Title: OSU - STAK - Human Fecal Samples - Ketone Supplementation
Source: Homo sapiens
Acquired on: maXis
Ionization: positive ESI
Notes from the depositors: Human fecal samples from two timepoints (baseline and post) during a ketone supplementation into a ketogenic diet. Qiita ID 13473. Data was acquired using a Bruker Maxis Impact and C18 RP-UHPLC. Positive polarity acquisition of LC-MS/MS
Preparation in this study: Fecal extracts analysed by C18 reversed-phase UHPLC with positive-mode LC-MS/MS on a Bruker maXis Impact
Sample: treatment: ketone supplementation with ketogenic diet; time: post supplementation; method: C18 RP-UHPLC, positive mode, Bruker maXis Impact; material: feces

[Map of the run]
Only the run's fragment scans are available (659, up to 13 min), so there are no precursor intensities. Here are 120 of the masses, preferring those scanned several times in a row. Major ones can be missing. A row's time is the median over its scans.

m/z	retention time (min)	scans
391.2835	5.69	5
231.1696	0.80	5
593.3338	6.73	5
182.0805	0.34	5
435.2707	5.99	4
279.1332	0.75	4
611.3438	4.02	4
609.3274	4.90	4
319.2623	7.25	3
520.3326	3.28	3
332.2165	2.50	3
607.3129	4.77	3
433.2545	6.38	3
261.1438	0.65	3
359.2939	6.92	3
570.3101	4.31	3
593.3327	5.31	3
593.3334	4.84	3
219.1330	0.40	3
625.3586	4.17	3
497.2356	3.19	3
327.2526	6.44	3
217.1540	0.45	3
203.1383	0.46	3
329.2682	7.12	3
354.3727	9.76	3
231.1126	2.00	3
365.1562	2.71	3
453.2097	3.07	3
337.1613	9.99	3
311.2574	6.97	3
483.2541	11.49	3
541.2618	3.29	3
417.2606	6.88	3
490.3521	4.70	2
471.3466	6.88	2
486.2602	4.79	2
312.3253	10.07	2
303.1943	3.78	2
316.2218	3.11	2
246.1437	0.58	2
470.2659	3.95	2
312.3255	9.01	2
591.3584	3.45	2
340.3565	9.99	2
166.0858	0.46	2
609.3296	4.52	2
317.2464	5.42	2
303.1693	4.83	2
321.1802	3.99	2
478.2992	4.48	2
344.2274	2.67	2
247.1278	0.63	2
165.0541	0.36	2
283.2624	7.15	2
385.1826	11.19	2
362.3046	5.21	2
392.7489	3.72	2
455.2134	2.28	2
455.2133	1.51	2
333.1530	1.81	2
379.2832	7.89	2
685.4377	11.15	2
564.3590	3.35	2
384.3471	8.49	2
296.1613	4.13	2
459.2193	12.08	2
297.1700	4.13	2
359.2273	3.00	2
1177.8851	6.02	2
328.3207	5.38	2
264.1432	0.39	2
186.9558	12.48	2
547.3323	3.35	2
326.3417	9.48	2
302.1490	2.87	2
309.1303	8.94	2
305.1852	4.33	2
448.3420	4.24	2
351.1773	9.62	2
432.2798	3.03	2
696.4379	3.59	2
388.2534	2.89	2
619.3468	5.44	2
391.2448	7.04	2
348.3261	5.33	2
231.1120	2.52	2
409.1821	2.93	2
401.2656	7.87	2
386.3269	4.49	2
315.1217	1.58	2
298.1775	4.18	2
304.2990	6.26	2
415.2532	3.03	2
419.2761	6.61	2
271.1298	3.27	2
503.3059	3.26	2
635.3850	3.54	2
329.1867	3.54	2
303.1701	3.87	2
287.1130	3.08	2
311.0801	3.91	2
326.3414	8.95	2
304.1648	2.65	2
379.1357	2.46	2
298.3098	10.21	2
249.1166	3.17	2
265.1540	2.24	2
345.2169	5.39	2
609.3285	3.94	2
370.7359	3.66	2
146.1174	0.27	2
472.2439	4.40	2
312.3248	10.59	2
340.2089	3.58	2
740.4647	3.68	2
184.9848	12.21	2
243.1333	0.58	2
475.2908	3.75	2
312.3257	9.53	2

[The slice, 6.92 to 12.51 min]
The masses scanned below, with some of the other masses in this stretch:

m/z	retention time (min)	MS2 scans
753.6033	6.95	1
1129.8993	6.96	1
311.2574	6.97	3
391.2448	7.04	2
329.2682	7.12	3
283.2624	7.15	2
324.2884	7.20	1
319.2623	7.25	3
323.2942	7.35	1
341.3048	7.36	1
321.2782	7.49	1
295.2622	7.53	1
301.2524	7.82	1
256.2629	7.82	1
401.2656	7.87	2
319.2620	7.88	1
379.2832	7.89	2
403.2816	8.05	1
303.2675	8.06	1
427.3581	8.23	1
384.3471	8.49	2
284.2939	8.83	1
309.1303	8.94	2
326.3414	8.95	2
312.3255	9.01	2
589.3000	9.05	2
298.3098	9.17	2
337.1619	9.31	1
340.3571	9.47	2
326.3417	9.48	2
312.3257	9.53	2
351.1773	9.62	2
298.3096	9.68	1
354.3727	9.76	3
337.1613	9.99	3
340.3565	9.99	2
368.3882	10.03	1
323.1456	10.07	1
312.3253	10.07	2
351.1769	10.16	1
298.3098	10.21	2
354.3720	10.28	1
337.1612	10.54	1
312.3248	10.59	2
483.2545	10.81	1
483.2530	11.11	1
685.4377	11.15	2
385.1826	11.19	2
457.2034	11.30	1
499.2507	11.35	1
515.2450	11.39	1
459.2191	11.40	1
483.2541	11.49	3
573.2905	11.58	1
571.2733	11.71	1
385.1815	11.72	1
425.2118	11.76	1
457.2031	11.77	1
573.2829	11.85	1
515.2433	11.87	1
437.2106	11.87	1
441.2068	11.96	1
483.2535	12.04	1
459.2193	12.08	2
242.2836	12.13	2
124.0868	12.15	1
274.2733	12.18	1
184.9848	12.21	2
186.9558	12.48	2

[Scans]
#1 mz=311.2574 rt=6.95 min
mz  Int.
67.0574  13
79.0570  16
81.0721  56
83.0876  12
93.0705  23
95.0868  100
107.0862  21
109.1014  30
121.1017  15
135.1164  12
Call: Ion formula probably C19H35O3+. The call may need more than this one scan.

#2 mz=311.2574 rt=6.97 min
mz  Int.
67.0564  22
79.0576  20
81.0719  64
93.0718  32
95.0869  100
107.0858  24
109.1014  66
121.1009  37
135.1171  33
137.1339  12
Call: Ion formula C19H35O3+; adduct and structure open. A better scan would help confirm this.

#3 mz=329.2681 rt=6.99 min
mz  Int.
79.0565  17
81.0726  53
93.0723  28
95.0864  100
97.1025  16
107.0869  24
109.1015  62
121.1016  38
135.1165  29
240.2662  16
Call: Ion formula probably C19H37O4+. This ion alone may not settle the call.

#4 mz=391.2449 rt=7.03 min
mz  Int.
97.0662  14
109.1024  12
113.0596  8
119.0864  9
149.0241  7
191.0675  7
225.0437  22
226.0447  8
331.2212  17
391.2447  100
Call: Fragments: 191.0675 C9H12NaO3+, 149.0241 C8H5O3+, 113.0596 C6H9O2+. Ion formula probably C21H36NaO5+.

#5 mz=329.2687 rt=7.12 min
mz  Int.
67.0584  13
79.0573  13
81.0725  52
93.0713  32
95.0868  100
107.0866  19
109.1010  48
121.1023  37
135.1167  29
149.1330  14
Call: Ion formula probably C19H37O4+. This ion alone may not settle the call.

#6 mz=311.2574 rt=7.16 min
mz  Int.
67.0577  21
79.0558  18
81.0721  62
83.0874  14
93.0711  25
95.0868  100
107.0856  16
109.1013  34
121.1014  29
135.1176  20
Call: Ion formula C19H35O3+; adduct and structure open. A better scan would help confirm this.

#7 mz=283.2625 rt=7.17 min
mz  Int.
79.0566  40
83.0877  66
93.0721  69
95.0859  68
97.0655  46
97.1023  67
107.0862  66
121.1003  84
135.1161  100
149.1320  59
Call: Fragment formulas: 135.1161 C10H15+, 121.1003 C9H13+, 95.0859 C7H11+. Likely formula C18H34O2 ([M+H]+, ion C18H35O2+).

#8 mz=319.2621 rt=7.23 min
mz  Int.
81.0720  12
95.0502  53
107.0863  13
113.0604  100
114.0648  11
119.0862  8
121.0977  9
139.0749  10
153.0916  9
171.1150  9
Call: By mass alone: 153.0916 C9H13O2+, 119.0862 C9H11+, 113.0604 C6H9O2+.

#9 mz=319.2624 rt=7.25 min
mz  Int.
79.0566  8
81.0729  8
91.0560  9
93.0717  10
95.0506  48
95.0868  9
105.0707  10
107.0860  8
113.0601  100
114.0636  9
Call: By mass alone: 113.0601 C6H9O2+, 107.0860 C8H11+.

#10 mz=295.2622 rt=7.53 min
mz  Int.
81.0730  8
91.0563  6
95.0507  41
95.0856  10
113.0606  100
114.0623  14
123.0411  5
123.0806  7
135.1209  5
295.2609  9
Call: Ion formula C19H35O2+; adduct and structure open. A better scan would help confirm this.

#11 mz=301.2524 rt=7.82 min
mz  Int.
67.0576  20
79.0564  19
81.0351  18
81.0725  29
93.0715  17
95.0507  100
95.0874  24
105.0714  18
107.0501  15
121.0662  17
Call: Ion formula probably C21H33O+. The call may need more than this one scan. Much of the strong signal is not assigned to this ion.

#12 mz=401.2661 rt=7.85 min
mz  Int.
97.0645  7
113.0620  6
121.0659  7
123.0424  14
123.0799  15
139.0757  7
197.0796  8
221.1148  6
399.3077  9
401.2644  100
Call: Ion formula probably C23H38NaO4+. This ion alone may not settle the call.

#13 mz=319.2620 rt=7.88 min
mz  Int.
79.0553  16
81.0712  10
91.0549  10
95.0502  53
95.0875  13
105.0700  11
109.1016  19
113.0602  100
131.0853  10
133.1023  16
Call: By mass alone: 131.0853 C10H11+, 113.0602 C6H9O2+, 109.1016 C8H13+, 105.0700 C8H9+, 91.0549 C7H7+.

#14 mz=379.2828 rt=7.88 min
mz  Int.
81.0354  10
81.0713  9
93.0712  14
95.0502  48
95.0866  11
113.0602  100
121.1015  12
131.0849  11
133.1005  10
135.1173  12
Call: By mass alone: 135.1173 C10H15+, 133.1005 C10H13+, 131.0849 C10H11+, 121.1015 C9H13+, 113.0602 C6H9O2+.

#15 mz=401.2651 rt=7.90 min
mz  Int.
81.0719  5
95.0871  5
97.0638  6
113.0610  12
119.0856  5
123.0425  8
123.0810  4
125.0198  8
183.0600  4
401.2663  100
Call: Ion formula probably C23H38NaO4+. This ion alone may not settle the call.

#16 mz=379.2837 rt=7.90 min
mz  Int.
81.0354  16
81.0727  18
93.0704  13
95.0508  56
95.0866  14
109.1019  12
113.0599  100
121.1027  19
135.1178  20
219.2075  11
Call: By mass alone: 113.0599 C6H9O2+, 93.0704 C7H9+.

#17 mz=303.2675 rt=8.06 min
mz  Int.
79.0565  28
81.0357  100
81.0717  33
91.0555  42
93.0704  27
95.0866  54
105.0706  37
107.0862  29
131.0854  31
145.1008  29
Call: By mass alone: 145.1008 C11H13+, 131.0854 C10H11+, 107.0862 C8H11+, 105.0706 C8H9+, 93.0704 C7H9+.

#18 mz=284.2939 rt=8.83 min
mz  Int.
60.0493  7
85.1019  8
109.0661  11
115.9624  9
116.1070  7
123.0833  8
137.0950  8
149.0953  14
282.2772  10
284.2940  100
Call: Fragment formulas: 116.1070 C6H14NO+, 85.1019 C6H13+. Ion formula probably C18H38NO+.

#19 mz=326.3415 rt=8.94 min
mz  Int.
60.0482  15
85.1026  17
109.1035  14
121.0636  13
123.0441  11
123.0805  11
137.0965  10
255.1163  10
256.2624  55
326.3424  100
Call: Ion formula probably C21H44NO+.

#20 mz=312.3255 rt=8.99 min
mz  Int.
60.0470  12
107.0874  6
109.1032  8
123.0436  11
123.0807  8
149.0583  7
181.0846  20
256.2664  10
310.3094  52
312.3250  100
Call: Ion formula probably C20H42NO+. A better scan would help confirm this.

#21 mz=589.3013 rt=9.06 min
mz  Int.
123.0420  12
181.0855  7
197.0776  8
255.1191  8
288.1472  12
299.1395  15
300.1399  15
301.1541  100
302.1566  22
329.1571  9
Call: Likely formula C33H40N4O6 ([M+H]+, ion C33H41N4O6+). A better scan would help confirm this.
Possible structures for C33H40N4O6 [M+H]+ (probability): CCC1=C(C)C(=Cc2[nH]c(Cc3[nH]c(C=C4NC(=O)C(CC)=C4C)c(C)c3CCC(=O)O)c(CCC(=O)O)c2C)NC1=O, p=0.18; CCC1=C(C)C(=Cc2[nH]c(Cc3[nH]c(C=C4NC(=O)C(C)=C4CC)c(C)c3CCC(=O)O)c(CCC(=O)O)c2C)NC1=O, p=0.14; CCC1=C(C)C(=O)N=C1Cc1[nH]c(Cc2[nH]c(CC3=NC(=O)C(C)=C3CC)c(C)c2CCC(=O)O)c(CCC(=O)O)c1C, p=0.05; CCC1=C(C)C(=O)NC1=Cc1[nH]c(Cc2[nH]c(CC3=NC(=O)C(C)=C3CC)c(CCC(=O)O)c2C)c(C)c1CCC(=O)O, p=0.03; not listed, p=0.60

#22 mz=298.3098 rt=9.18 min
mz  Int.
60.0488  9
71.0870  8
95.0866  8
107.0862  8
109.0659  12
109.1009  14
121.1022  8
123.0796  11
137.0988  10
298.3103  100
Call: Peaks explained: 109.1009 C8H13+, 107.0862 C8H11+. Ion formula probably C19H40NO+.

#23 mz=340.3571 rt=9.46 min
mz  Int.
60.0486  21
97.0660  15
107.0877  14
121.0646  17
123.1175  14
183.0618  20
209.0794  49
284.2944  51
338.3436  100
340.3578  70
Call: Neutral losses: C4H8 to 284.2944. Ion formula C22H46NO+; adduct and structure open. A better scan would help confirm this.

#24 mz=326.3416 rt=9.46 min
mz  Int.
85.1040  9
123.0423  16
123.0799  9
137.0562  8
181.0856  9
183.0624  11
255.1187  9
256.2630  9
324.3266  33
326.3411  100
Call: Ion formula probably C21H44NO+. A better scan would help confirm this.

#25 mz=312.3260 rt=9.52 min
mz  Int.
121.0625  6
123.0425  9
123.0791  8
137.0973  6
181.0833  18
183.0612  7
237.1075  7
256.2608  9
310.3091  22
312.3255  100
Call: Ion formula probably C20H42NO+. A better scan would help confirm this.

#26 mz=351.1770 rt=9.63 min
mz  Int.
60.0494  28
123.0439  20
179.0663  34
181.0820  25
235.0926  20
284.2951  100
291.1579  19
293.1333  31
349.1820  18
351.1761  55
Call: Ion formula probably C17H28NaO6+. A better scan would help confirm this.

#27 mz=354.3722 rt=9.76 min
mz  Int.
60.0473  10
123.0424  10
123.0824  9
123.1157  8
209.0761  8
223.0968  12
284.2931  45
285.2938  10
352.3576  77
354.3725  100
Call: Ion formula probably C23H48NO+. A better scan would help confirm this.

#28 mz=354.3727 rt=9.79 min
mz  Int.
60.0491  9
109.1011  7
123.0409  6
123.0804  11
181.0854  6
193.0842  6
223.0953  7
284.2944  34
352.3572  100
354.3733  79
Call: Fragments: 284.2944 C18H38NO+, 109.1011 C8H13+. Ion formula probably C23H48NO+.

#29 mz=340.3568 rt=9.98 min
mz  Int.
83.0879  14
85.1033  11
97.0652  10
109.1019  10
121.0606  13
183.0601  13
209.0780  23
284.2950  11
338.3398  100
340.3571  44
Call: Neutral losses: C4H8 to 284.2950. Assigned product ions: 284.2950 C18H38NO+, 109.1019 C8H13+, 97.0652 C6H9O+. Likely formula C22H45NO ([M+H]+, ion C22H46NO+).

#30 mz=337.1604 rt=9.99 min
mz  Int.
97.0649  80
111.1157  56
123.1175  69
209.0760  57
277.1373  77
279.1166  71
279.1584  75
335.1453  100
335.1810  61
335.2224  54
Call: By mass alone: 123.1175 C9H15+, 97.0649 C6H9O+.

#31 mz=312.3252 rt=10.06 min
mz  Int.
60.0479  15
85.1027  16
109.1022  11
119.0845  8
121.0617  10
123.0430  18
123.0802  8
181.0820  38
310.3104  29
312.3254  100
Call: Ion formula probably C20H42NO+. A better scan would help confirm this.

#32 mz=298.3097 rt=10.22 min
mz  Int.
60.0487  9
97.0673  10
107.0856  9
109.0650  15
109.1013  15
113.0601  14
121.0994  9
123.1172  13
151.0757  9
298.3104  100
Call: Assigned product ions: 123.1172 C9H15+, 109.1013 C8H13+, 107.0856 C8H11+. Ion formula probably C19H40NO+.

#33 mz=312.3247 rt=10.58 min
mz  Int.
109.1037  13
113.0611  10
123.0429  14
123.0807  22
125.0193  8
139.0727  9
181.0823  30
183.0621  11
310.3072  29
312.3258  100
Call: Ion formula probably C20H42NO+. A better scan would help confirm this.

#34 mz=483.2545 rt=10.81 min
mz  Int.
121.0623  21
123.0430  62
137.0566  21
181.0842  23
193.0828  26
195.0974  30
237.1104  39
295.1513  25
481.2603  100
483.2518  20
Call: No confident match or formula.

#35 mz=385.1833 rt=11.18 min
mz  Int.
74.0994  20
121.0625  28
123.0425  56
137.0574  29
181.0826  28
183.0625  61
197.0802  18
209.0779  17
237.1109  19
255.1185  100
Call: Fragments: 255.1185 C11H20NaO5+, 183.0625 C7H12NaO4+. Ion formula probably C17H30NaO8+.

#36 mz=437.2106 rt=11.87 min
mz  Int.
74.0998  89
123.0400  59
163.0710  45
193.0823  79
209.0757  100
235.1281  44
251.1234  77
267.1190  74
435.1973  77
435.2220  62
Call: No confident match or formula.

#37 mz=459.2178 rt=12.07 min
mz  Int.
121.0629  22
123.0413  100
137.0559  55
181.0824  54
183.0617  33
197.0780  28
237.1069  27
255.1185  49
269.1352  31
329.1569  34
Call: No confident match or formula.

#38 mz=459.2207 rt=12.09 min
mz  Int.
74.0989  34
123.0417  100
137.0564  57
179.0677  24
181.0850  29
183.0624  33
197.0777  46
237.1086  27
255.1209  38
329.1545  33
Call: Not annotated.

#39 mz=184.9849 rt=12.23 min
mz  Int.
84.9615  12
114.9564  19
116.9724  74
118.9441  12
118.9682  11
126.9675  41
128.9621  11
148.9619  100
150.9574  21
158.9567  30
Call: Reads as inorganic or metal-containing ion.

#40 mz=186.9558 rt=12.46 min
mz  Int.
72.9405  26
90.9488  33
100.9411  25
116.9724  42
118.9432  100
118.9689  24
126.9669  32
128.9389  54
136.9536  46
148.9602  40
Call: Reads as inorganic or metal-containing ion.

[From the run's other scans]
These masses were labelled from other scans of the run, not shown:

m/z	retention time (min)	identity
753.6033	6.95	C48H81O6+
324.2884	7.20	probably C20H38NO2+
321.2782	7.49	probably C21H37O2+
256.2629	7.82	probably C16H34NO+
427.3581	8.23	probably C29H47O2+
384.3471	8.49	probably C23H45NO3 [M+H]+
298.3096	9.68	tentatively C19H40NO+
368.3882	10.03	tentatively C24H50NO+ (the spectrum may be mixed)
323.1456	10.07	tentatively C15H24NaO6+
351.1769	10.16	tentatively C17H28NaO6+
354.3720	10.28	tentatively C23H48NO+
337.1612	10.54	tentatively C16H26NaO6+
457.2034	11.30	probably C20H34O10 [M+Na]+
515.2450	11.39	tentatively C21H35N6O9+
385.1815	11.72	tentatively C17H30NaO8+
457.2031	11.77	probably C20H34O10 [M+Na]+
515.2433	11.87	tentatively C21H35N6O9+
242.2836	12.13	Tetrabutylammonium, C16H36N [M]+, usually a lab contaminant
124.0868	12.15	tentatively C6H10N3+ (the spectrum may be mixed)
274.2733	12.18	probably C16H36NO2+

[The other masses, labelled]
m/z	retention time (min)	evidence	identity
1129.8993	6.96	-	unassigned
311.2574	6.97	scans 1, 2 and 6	tentatively C19H35O3+
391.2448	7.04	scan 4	tentatively C21H36NaO5+
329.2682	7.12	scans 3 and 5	tentatively C19H37O4+
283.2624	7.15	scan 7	probably C18H34O2 [M+H]+
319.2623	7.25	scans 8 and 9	unassigned
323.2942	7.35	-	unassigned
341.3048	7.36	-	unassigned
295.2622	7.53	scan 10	probably C19H35O2+
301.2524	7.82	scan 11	tentatively C21H33O+ (the spectrum may be mixed)
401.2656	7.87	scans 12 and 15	tentatively C23H38NaO4+
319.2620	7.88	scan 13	unassigned
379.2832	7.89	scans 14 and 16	unassigned
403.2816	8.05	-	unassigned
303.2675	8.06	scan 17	unassigned
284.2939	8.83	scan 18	tentatively C18H38NO+
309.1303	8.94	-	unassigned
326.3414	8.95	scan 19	tentatively C21H44NO+
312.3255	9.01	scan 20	tentatively C20H42NO+
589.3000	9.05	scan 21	probably C33H40N4O6 [M+H]+
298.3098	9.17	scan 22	tentatively C19H40NO+
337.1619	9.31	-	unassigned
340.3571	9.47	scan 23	probably C22H46NO+
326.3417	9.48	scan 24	tentatively C21H44NO+
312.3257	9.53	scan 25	tentatively C20H42NO+
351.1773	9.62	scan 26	tentatively C17H28NaO6+
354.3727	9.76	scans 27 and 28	tentatively C23H48NO+
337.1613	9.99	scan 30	unassigned
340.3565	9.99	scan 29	probably C22H45NO [M+H]+
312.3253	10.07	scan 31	tentatively C20H42NO+
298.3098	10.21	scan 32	tentatively C19H40NO+
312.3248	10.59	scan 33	tentatively C20H42NO+
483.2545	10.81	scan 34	unassigned
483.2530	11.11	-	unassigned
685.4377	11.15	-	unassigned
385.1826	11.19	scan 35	tentatively C17H30NaO8+
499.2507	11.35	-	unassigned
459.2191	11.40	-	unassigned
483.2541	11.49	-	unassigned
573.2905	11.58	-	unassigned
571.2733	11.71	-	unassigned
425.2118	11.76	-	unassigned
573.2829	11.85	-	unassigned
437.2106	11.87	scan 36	unassigned
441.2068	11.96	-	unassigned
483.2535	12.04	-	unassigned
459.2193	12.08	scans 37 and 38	unassigned
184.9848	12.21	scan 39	probably an inorganic or metal-containing ion
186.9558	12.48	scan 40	probably an inorganic or metal-containing ion